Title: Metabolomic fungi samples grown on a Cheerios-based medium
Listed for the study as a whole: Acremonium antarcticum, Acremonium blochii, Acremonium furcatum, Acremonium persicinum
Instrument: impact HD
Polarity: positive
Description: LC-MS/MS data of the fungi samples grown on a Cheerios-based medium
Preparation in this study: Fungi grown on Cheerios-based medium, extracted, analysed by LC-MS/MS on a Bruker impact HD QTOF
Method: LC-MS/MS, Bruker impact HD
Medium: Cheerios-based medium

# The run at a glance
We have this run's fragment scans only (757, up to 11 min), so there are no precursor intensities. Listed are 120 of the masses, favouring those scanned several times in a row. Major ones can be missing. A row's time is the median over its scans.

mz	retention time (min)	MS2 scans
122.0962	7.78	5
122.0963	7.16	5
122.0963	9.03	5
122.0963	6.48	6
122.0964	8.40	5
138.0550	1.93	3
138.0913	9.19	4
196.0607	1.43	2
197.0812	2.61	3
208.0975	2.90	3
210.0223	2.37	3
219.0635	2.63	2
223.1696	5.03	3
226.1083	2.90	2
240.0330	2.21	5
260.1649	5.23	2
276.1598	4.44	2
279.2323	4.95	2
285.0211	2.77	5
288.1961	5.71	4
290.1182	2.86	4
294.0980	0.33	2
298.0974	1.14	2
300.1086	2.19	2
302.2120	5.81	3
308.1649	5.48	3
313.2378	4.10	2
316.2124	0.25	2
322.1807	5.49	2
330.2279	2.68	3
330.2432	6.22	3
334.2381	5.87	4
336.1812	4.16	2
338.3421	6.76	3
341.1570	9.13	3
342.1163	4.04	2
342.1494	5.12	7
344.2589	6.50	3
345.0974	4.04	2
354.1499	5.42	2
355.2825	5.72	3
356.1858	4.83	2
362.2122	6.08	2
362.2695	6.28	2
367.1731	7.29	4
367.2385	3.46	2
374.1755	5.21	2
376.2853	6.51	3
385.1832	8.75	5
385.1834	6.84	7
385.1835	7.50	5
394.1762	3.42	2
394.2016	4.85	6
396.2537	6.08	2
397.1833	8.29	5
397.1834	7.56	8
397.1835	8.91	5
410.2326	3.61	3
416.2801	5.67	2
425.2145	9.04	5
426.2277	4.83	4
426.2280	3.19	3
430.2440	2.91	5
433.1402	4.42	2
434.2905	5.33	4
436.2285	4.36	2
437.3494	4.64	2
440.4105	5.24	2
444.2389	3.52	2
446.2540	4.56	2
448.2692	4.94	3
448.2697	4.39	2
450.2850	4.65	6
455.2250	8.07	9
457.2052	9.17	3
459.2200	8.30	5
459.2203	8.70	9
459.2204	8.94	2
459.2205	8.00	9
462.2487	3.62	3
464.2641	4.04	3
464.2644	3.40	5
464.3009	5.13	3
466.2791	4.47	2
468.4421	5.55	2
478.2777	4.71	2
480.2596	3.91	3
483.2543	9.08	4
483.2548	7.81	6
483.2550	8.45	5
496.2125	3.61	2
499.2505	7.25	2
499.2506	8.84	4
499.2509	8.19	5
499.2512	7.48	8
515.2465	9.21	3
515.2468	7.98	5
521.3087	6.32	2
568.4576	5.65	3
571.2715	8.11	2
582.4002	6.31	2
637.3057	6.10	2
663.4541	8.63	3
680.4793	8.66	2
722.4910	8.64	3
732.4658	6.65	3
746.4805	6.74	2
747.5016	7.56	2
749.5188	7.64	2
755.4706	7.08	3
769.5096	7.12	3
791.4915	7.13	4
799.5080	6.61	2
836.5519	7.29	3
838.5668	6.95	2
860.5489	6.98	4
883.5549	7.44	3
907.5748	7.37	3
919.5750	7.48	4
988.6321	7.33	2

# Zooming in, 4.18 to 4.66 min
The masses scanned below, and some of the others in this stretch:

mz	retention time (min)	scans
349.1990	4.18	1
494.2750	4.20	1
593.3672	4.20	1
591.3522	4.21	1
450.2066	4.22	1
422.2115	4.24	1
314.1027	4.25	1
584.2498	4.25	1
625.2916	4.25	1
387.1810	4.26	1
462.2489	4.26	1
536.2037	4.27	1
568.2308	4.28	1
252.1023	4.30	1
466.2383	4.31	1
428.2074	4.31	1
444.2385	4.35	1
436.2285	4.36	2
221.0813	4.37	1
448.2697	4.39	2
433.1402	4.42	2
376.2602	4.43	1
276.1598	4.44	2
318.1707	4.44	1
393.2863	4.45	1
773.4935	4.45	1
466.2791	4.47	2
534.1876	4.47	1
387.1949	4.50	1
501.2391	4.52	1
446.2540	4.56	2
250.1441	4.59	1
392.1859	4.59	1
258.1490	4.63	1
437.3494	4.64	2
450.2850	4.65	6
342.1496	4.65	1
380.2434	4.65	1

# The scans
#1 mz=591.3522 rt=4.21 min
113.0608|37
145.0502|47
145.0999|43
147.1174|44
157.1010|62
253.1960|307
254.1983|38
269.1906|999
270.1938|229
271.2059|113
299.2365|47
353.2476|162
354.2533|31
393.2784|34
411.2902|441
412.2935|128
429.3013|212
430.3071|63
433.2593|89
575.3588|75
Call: Ion C33H51O9+, likely [M+H]+ of C33H50O9; structure open.
Peak formulas, by exact mass:
m/z 433.2593 C25H37O6+
m/z 429.3013 C27H41O4+
m/z 411.2902 C27H39O3+
m/z 353.2476 C24H33O2+
m/z 299.2365 C21H31O+
m/z 271.2059 C19H27O+
m/z 269.1906 C19H25O+
m/z 253.1960 C19H25+
m/z 157.1010 C12H13+
m/z 147.1174 C11H15+
m/z 145.0502 C6H9O4+

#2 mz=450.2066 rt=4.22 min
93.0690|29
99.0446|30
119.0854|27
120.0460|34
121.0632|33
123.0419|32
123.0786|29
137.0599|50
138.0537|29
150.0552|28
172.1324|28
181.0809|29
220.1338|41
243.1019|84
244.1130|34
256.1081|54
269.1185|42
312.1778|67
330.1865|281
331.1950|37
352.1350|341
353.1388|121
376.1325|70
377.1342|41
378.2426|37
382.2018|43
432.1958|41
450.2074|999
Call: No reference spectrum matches. No formula scored well. Mass differences fit H2O to 432.1958. Fragments with one fitting formula: 119.0854 C9H11+, 99.0446 C5H7O2+.

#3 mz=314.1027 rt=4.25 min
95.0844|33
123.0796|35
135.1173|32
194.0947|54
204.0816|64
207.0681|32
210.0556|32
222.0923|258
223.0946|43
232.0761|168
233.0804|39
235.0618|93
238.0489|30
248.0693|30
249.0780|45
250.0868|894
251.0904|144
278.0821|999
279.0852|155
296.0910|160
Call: Ion C17H16NO5+, likely [M+H]+ of C17H15NO5; structure open.
Peak formulas, by exact mass:
m/z 296.0910 C17H14NO4+
m/z 278.0821 C17H12NO3+
m/z 250.0868 C16H12NO2+
m/z 232.0761 C16H10NO+
m/z 222.0923 C15H12NO+
m/z 204.0816 C15H10N+

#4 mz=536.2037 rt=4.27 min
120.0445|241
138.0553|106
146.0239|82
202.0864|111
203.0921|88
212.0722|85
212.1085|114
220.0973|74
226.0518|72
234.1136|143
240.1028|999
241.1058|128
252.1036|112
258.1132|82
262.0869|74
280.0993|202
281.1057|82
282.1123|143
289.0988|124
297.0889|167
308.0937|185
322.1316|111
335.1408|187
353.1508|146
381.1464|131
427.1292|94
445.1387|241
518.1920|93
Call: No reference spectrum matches. Tentative formulas, best first: C28H30N3O8+ 0.38; C23H35N3NaO8S+ 0.20. Mass differences fit C3H9NO2 to 445.1387. Fragments with one fitting formula: 138.0553 C7H8NO2+.

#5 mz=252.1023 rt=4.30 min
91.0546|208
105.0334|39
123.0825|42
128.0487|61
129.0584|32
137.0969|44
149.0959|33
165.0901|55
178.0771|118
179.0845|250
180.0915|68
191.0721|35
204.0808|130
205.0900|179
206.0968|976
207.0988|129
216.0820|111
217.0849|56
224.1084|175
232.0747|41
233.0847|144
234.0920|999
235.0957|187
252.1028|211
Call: Ion C16H14NO2+, likely [M+H]+ of C16H13NO2; structure open.
Peak formulas, by exact mass:
m/z 252.1028 C16H14NO2+ (precursor)
m/z 234.0920 C16H12NO+
m/z 233.0847 C16H11NO+•
m/z 206.0968 C15H12N+
m/z 204.0808 C15H10N+
m/z 178.0771 C14H10+•
m/z 128.0487 C9H6N+
m/z 91.0546 C7H7+

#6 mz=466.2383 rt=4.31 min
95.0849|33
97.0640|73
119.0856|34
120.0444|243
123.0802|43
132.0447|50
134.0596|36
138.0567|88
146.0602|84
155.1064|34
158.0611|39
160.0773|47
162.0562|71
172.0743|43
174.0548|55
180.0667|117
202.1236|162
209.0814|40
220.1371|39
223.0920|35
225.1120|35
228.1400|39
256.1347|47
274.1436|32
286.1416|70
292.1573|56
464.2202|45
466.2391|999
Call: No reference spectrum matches. No formula scored well. Fragments with one fitting formula: 119.0856 C9H11+, 95.0849 C7H11+.

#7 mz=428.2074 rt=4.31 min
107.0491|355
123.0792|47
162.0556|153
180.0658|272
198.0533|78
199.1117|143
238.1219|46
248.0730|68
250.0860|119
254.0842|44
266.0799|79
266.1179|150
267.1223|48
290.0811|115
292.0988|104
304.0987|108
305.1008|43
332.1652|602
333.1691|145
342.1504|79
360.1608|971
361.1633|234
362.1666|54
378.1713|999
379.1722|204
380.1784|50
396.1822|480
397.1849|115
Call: Ion C24H30NO6+, likely [M+H]+ of C24H29NO6; structure open.
Peak formulas, by exact mass:
m/z 396.1822 C23H26NO5+
m/z 378.1713 C23H24NO4+
m/z 360.1608 C23H22NO3+
m/z 342.1504 C23H20NO2+
m/z 332.1652 C22H22NO2+
m/z 266.1179 C17H16NO2+
m/z 250.0860 C16H12NO2+
m/z 238.1219 C16H16NO+
m/z 199.1117 C14H15O+
m/z 180.0658 C9H10NO3+
m/z 162.0556 C9H8NO2+
m/z 107.0491 C7H7O+

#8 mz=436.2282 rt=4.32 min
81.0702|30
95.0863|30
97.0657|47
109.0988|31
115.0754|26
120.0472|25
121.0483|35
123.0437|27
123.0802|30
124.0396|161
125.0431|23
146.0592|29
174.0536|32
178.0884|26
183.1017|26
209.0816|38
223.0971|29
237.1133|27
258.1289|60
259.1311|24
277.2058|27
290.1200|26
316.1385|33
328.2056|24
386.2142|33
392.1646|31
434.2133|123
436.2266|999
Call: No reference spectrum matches. No formula scored well. Fragments with one fitting formula: 124.0396 C6H6NO2+, 115.0754 C6H11O2+, 95.0863 C7H11+, 81.0702 C6H9+.

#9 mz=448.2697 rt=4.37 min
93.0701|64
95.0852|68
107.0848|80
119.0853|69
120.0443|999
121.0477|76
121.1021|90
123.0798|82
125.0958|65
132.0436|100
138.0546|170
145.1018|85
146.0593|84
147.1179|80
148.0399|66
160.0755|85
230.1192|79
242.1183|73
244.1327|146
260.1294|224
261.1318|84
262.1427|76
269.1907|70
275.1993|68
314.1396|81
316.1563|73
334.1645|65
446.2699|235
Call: Ion formula probably C25H38NO6+.
Peak formulas, by exact mass:
m/z 334.1645 C18H24NO5+
m/z 269.1907 C19H25O+
m/z 260.1294 C15H18NO3+
m/z 244.1327 C15H18NO2+
m/z 242.1183 C15H16NO2+
m/z 160.0755 C10H10NO+
m/z 148.0399 C8H6NO2+
m/z 147.1179 C11H15+
m/z 146.0593 C9H8NO+
m/z 145.1018 C11H13+
m/z 138.0546 C7H8NO2+
m/z 132.0436 C8H6NO+
m/z 125.0958 C8H13O+
m/z 121.1021 C9H13+
m/z 120.0443 C7H6NO+
m/z 119.0853 C9H11+
m/z 107.0848 C8H11+
m/z 95.0852 C7H11+
m/z 93.0701 C7H9+

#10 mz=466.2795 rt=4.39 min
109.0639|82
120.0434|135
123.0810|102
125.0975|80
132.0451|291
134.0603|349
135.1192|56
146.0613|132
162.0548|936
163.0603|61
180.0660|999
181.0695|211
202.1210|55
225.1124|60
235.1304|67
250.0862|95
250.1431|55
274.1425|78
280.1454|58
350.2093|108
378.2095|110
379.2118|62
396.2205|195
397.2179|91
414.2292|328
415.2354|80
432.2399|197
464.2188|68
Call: Ion formula probably C25H40NO7+.
Peak formulas, by exact mass:
m/z 432.2399 C24H34NO6+
m/z 414.2292 C24H32NO5+
m/z 379.2118 C21H31O6+
m/z 350.2093 C20H30O5+•
m/z 250.1431 C14H20NO3+
m/z 250.0862 C16H12NO2+
m/z 225.1124 C12H17O4+
m/z 180.0660 C9H10NO3+
m/z 162.0548 C9H8NO2+
m/z 134.0603 C8H8NO+
m/z 132.0451 C8H6NO+
m/z 109.0639 C7H9O+

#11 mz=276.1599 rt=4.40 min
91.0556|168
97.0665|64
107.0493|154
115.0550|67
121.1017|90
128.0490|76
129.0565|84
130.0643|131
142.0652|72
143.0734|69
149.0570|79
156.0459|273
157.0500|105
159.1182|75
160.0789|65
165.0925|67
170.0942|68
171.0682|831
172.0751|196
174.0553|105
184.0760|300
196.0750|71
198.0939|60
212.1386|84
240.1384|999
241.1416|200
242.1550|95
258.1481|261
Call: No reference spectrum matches. Tentative formulas, best first: C16H22NO3+ 0.93. If right, neutral C16H21NO3, [M+H]+. Under C16H22NO3+: peaks explained: 258.1481 C16H20NO2+, 240.1384 C16H18NO+, 196.0750 C13H10NO+, 174.0553 C10H8NO2+, 172.0751 C11H10NO+, 142.0652 C10H8N+, 130.0643 C9H8N+, 128.0490 C9H6N+, 121.1017 C9H13+, 115.0550 C9H7+, 107.0493 C7H7O+. Mass differences fit H2O to 258.1481, 2 H2O to 240.1384.

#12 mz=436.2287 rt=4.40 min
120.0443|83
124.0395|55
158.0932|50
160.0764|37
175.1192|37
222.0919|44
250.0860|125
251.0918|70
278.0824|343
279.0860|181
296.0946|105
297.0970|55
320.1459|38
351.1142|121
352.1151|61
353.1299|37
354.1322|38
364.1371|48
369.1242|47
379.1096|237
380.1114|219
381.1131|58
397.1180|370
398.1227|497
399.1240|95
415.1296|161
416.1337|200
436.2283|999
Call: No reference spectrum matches. No formula scored well. Fragments with one fitting formula: 124.0395 C6H6NO2+.

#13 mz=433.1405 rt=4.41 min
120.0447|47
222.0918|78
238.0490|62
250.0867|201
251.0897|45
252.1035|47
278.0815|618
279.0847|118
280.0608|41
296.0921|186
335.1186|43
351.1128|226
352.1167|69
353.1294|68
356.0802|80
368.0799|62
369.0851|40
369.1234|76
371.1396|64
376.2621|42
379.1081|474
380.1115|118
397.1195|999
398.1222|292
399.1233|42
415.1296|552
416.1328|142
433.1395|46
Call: Ion C24H21N2O6+, likely [M+H]+ of C24H20N2O6; structure open.
Peak formulas, by exact mass:
m/z 433.1395 C24H21N2O6+ (precursor)
m/z 415.1296 C24H19N2O5+
m/z 397.1195 C24H17N2O4+
m/z 379.1081 C24H15N2O3+
m/z 371.1396 C23H19N2O3+
m/z 369.1234 C23H17N2O3+
m/z 353.1294 C23H17N2O2+
m/z 351.1128 C23H15N2O2+
m/z 335.1186 C23H15N2O+
m/z 296.0921 C17H14NO4+
m/z 280.0608 C16H10NO4+
m/z 278.0815 C17H12NO3+
m/z 250.0867 C16H12NO2+
m/z 238.0490 C14H8NO3+
m/z 222.0918 C15H12NO+
m/z 120.0447 C7H6NO+

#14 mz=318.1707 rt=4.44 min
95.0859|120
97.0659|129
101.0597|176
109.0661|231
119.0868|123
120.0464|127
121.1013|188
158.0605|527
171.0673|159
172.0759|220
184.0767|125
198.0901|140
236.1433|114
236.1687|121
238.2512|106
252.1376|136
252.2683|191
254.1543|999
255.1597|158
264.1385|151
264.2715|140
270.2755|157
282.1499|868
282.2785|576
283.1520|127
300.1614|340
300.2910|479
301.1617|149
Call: Ion formula C18H24NO4+; adduct and structure open.
Peak formulas, by exact mass:
m/z 282.1499 C18H20NO2+
m/z 264.1385 C18H18NO+
m/z 254.1543 C17H20NO+
m/z 252.1376 C17H18NO+
m/z 236.1433 C17H18N+
m/z 184.0767 C12H10NO+
m/z 172.0759 C11H10NO+
m/z 171.0673 C11H9NO+•
m/z 158.0605 C10H8NO+
m/z 121.1013 C9H13+
m/z 101.0597 C5H9O2+
m/z 95.0859 C7H11+

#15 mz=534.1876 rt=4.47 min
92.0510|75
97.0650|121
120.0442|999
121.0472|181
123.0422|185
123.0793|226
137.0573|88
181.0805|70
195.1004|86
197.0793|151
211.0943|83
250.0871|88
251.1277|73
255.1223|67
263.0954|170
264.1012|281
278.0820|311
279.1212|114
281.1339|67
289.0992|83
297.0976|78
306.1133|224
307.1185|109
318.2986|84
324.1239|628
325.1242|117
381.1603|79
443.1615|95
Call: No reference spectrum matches. No formula scored well. Fragments with one fitting formula: 97.0650 C6H9O+.

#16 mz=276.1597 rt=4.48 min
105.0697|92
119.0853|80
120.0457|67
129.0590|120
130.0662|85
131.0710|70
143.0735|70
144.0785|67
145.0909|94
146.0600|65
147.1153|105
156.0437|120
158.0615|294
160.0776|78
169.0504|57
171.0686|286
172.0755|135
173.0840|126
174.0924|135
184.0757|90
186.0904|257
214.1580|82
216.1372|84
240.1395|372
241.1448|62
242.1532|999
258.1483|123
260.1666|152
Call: Ion C16H22NO3+, likely [M+H]+ of C16H21NO3; structure open.

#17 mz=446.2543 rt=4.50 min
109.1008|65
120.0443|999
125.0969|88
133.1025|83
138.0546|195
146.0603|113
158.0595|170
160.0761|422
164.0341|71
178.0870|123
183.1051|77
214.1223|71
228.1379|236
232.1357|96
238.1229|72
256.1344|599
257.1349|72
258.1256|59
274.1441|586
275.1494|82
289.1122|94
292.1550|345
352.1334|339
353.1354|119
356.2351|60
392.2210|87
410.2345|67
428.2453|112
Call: Ion formula probably C25H36NO6+.
Candidates for C25H35NO6 [M+H]+, with the chance of each:
0.10 CC=C(C)C1C=CC2CC(C)CC(C)C2C1C(O)=C1C(=O)NC(CC(C)(O)C(=O)O)C1=O
0.90 none of these
Peak formulas, by exact mass:
m/z 428.2453 C25H34NO5+
m/z 410.2345 C25H32NO4+
m/z 392.2210 C25H30NO3+
m/z 292.1550 C16H22NO4+
m/z 274.1441 C16H20NO3+
m/z 256.1344 C16H18NO2+
m/z 238.1229 C16H16NO+
m/z 228.1379 C15H18NO+
m/z 214.1223 C14H16NO+
m/z 178.0870 C10H12NO2+
m/z 164.0341 C8H6NO3+
m/z 160.0761 C10H10NO+
m/z 158.0595 C10H8NO+
m/z 146.0603 C9H8NO+
m/z 138.0546 C7H8NO2+
m/z 125.0969 C8H13O+
m/z 120.0443 C7H6NO+
m/z 109.1008 C8H13+

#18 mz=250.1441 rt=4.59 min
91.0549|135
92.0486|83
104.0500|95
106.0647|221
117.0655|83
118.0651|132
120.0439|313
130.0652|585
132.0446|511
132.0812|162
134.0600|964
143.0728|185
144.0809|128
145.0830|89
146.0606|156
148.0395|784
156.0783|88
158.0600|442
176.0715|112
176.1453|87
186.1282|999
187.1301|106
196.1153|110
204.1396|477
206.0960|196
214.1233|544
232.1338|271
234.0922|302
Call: Ion formula C14H20NO3+; adduct and structure open.
Peak formulas, by exact mass:
m/z 232.1338 C14H18NO2+
m/z 214.1233 C14H16NO+
m/z 186.1282 C13H16N+
m/z 176.0715 C10H10NO2+
m/z 148.0395 C8H6NO2+
m/z 146.0606 C9H8NO+
m/z 144.0809 C10H10N+
m/z 143.0728 C10H9N+•
m/z 134.0600 C8H8NO+
m/z 132.0812 C9H10N+
m/z 132.0446 C8H6NO+
m/z 130.0652 C9H8N+
m/z 120.0439 C7H6NO+
m/z 118.0651 C8H8N+
m/z 106.0647 C7H8N+
m/z 104.0500 C7H6N+
m/z 92.0486 C6H6N+
m/z 91.0549 C7H7+

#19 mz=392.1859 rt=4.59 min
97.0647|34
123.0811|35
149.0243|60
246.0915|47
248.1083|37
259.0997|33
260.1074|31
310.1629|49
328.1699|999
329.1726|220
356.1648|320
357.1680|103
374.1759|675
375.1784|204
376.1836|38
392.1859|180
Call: Ion formula probably C24H26NO4+.
Candidates for C24H25NO4 [M+H]+, with the chance of each:
0.10 3-[4-(2-carboxyanilino)phenyl]adamantane-1-carboxylic acid, O=C(O)c1ccccc1Nc1ccc(C23CC4CC(CC(C(=O)O)(C4)C2)C3)cc1
0.06 O=C1CCC2(O)C3Cc4ccc(O)c5c4C2(CCN3CCc2ccccc2)C1O5
0.84 none of these
Peak formulas, by exact mass:
m/z 392.1859 C24H26NO4+ (precursor)
m/z 374.1759 C24H24NO3+
m/z 356.1648 C24H22NO2+
m/z 328.1699 C23H22NO+
m/z 246.0915 C17H12NO+
m/z 149.0243 C8H5O3+

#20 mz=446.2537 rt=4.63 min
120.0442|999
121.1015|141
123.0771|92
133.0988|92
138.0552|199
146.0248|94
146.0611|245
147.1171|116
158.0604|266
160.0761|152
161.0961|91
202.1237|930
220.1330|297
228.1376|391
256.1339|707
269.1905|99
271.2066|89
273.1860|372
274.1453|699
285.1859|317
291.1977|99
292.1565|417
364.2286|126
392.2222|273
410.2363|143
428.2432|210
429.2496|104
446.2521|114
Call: Ion formula probably C25H36NO6+.
Candidates for C25H35NO6 [M+H]+, with the chance of each:
0.15 CC=C(C)C1C=CC2CC(C)CC(C)C2C1C(O)=C1C(=O)NC(CC(C)(O)C(=O)O)C1=O
0.04 C=C1C(C)CCCC1(C)CCC(C)=CCC1=C(O)C(NC(C(=O)O)C(C)O)=CC(=O)C1=O
0.03 CC(=CCC1=C(O)C(NC(C(=O)O)C(C)O)=CC(=O)C1=O)CCC1(C)CCC=C(C)C1C
0.78 none of these
Peak formulas, by exact mass:
m/z 446.2521 C25H36NO6+ (precursor)
m/z 429.2496 C25H35NO5+•
m/z 428.2432 C25H34NO5+
m/z 392.2222 C25H30NO3+
m/z 364.2286 C24H30NO2+
m/z 285.1859 C19H25O2+
m/z 273.1860 C18H25O2+
m/z 271.2066 C19H27O+
m/z 269.1905 C19H25O+
m/z 256.1339 C16H18NO2+
m/z 228.1376 C15H18NO+
m/z 220.1330 C13H18NO2+
m/z 202.1237 C13H16NO+
m/z 161.0961 C11H13O+
m/z 160.0761 C10H10NO+
m/z 158.0604 C10H8NO+
m/z 147.1171 C11H15+
m/z 146.0611 C9H8NO+
m/z 138.0552 C7H8NO2+
m/z 121.1015 C9H13+
m/z 120.0442 C7H6NO+

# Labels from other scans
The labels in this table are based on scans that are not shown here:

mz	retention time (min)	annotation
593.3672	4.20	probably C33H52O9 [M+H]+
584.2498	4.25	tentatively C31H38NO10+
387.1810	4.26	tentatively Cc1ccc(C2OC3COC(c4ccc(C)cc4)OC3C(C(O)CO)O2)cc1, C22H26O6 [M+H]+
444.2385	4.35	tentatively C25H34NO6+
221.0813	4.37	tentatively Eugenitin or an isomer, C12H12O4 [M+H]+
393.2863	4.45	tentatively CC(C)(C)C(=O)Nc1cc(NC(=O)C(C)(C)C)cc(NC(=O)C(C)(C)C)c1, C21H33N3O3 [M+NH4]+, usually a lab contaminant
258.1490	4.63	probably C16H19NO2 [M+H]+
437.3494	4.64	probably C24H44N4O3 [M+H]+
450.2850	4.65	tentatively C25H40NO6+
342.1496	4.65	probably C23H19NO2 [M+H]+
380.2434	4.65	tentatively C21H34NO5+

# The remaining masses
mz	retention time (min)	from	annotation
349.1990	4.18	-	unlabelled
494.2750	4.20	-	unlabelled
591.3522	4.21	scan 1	probably C33H50O9 [M+H]+
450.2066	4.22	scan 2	unlabelled
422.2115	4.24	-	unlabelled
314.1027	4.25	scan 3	probably C17H15NO5 [M+H]+
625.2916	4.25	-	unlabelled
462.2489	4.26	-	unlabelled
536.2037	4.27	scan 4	unlabelled
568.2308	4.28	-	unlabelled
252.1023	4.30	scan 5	probably C16H13NO2 [M+H]+
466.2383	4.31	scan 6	unlabelled
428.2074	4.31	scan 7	probably C24H29NO6 [M+H]+
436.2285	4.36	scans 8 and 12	unlabelled
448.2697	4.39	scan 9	tentatively C25H38NO6+
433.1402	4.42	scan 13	probably C24H20N2O6 [M+H]+
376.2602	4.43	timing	probably [M+H]+ of the molecule that gives 393.2863 (C21H33N3O3), usually a lab contaminant
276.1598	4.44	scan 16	probably C16H21NO3 [M+H]+
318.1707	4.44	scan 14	C18H24NO4+
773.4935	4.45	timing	probably [2M+Na]+ of the molecule that gives 393.2863 (C21H33N3O3), usually a lab contaminant
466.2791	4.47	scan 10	tentatively C25H40NO7+
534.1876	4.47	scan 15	unlabelled
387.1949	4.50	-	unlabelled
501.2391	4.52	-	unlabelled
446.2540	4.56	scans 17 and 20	tentatively C25H36NO6+
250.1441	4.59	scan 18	C14H20NO3+
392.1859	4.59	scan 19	tentatively C24H26NO4+

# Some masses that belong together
- At 4.45 min, 3 masses probably come from one molecule, tentatively CC(C)(C)C(=O)Nc1cc(NC(=O)C(C)(C)C)cc(NC(=O)C(C)(C)C)c1 (C21H33N3O3), usually a lab contaminant: 393.2863 [M+NH4]+, 376.2602 [M+H]+ and 773.4935 [2M+Na]+.